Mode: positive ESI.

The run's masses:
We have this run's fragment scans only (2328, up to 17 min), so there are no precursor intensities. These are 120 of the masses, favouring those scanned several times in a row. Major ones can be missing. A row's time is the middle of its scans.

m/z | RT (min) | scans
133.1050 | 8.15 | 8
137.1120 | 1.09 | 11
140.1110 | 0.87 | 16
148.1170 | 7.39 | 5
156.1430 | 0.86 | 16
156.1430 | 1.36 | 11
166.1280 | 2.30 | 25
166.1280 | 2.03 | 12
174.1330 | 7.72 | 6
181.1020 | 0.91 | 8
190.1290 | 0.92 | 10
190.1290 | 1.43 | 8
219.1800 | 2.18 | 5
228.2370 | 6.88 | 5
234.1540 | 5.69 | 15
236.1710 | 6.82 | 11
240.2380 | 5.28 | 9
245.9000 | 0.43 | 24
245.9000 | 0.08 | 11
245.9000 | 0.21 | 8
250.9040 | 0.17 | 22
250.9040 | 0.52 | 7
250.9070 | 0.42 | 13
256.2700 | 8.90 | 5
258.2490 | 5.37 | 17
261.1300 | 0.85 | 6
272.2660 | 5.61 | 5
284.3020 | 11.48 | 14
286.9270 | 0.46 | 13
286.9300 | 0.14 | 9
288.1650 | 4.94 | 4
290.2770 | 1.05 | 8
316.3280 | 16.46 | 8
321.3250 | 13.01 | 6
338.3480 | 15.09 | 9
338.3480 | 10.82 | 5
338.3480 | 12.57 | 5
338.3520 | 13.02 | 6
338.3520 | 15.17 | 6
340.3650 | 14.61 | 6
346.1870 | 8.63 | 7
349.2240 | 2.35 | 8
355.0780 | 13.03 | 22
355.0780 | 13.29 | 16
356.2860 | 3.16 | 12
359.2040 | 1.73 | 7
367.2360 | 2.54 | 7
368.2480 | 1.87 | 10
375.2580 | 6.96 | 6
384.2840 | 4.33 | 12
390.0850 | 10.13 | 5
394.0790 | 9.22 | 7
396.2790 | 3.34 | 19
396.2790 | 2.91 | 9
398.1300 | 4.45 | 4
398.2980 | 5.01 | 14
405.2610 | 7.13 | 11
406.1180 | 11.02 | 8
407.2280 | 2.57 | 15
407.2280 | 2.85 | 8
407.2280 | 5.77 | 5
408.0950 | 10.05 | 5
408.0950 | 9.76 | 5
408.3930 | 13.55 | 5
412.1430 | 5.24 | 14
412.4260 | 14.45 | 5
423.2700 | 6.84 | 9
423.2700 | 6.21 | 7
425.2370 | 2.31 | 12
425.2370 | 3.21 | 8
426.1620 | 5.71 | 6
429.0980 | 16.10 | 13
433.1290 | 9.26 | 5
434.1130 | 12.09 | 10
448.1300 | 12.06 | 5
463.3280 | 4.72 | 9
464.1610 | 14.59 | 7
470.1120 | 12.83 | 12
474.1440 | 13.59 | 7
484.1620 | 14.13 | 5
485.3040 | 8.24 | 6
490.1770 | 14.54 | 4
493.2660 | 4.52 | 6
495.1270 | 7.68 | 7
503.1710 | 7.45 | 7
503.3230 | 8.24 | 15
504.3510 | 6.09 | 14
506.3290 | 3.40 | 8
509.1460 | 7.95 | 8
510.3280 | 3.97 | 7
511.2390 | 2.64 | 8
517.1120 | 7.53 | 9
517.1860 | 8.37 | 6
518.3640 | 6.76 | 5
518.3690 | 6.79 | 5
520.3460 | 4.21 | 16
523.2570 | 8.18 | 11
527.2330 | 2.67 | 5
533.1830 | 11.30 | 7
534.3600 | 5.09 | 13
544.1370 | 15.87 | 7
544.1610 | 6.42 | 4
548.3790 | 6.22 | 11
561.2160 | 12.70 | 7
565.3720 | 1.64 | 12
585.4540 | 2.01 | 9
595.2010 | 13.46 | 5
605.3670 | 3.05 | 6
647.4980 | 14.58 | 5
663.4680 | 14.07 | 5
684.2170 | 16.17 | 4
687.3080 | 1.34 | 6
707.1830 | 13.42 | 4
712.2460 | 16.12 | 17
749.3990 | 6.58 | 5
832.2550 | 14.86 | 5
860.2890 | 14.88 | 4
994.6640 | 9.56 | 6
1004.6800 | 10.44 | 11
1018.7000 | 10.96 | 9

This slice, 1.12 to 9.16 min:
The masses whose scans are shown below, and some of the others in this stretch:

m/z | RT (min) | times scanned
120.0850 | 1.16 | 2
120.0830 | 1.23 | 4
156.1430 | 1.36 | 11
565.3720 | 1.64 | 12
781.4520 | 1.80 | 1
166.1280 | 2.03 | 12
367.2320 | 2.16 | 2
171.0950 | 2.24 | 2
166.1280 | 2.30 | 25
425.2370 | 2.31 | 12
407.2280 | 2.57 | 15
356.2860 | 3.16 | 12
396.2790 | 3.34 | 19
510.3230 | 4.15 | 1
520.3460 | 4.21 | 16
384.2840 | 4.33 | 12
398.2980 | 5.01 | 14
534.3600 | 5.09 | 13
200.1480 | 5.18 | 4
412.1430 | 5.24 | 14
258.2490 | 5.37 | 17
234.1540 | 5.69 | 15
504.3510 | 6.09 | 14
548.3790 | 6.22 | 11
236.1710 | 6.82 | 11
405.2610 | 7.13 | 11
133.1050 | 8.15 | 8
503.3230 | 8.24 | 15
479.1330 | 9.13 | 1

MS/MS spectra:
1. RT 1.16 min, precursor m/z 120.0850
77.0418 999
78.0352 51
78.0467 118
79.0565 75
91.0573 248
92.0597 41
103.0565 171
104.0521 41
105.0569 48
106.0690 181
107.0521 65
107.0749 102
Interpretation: The ion is C5H14NS+.
Fragment ions:
77.0418 = C3H9S+ (C2H5N lost)
91.0573 = C4H11S+ (CH3N lost)
104.0521 = C4H10NS+ (CH4 lost)
106.0690 = C4H12NS+ (CH2 lost)

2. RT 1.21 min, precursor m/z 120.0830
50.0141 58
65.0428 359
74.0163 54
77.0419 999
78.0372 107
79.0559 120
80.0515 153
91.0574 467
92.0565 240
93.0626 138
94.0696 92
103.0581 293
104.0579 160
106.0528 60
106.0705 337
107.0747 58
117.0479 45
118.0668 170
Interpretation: The ion is C5H14NS+.
Fragment ions:
77.0419 = C3H9S+ (C2H5N lost)
78.0372 = C2H8NS+ (C3H6 lost)
91.0574 = C4H11S+ (CH3N lost)
103.0581 = C5H11S+ (NH3 lost)

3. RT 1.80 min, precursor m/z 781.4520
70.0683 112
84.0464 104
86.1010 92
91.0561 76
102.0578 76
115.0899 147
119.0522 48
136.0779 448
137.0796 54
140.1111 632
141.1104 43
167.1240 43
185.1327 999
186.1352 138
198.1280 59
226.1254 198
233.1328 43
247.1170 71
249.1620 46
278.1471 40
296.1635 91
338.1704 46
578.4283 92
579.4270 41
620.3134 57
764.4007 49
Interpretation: Tentative composition C36H61N8O11+. The call may need more than this one scan. Some main peaks are unassigned, so the spectrum may be mixed.

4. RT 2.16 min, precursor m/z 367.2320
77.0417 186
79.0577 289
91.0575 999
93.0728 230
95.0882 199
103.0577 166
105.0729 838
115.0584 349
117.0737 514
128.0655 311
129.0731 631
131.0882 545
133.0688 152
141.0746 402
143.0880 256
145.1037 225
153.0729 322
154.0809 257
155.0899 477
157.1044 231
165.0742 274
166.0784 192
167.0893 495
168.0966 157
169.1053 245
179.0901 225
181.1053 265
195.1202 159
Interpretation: Tentative composition C24H31O3+. A better scan would help confirm this. Some main peaks are unassigned, so the spectrum may be mixed.

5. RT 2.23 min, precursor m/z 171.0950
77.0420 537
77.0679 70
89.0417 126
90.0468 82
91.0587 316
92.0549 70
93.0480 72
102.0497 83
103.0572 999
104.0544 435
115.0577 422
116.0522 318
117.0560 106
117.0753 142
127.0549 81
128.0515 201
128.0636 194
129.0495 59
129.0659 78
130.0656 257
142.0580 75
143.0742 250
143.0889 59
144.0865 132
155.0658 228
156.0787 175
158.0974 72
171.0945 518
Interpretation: Tentative composition C8H15N2S+.

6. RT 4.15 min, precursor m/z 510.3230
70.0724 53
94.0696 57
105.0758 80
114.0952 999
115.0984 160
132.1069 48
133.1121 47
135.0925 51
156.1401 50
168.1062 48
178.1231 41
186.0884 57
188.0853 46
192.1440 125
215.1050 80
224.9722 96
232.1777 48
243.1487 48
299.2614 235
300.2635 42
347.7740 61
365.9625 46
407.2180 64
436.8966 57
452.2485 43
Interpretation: Tentative composition C24H49NO8P+. Some main peaks are unassigned, so the spectrum may be mixed.

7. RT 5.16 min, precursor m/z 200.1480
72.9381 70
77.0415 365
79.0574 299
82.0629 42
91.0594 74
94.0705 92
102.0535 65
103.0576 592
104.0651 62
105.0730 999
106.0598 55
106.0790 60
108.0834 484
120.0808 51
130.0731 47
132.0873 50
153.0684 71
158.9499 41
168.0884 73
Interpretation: Tentative composition C11H22NS+.
Fragment ions:
77.0415 = C3H9S+
103.0576 = C5H11S+ (C6H11N lost)
105.0730 = C5H13S+ (C6H9N lost)

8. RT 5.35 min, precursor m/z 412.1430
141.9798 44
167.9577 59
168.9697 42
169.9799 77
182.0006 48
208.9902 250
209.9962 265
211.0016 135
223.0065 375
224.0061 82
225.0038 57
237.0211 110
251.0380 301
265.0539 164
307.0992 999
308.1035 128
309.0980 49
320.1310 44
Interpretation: Reads as iron adduct ion (FeC15H34NO6S+).

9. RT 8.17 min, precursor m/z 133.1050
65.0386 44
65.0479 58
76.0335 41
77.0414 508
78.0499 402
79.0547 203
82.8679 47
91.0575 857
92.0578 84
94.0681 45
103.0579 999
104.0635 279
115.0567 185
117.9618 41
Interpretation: The ion is C7H17S+.
Fragment ions:
77.0414 = C3H9S+ (C4H8 lost)
91.0575 = C4H11S+ (C3H6 lost)
103.0579 = C5H11S+ (C2H6 lost)
Candidates for C7H16S [M+H]+, with the chance of each:
1-ethyl-1-methylthiolane, CCS1(C)CCCC1: 23%
1,1-dimethylthiane, CS1(C)CCCCC1: 4%
not listed: 73%

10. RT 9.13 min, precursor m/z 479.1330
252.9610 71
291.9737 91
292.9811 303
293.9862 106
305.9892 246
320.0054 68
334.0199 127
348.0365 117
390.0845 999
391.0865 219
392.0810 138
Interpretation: Reads as metal adduct ion.

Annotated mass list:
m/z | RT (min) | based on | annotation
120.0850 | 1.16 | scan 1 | C5H14NS+
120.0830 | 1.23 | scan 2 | C5H14NS+
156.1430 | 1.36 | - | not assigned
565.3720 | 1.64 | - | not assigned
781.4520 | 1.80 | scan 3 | tentatively C36H61N8O11+ (the spectrum may be mixed)
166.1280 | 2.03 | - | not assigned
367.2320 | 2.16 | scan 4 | tentatively C24H31O3+ (the spectrum may be mixed)
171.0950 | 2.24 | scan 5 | tentatively C8H15N2S+
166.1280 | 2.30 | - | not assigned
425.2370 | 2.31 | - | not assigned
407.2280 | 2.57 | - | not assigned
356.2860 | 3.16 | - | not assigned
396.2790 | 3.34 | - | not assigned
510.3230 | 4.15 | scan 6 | tentatively C24H49NO8P+ (the spectrum may be mixed)
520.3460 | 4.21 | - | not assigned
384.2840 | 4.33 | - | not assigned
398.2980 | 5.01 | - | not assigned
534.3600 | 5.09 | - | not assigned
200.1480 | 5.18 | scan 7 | tentatively C11H22NS+
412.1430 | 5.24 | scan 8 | probably an iron adduct ion
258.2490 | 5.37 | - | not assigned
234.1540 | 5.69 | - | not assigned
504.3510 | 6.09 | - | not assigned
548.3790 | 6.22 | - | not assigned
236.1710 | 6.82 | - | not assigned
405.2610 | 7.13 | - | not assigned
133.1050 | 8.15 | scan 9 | C7H17S+
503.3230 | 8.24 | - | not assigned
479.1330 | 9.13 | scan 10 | probably a metal adduct ion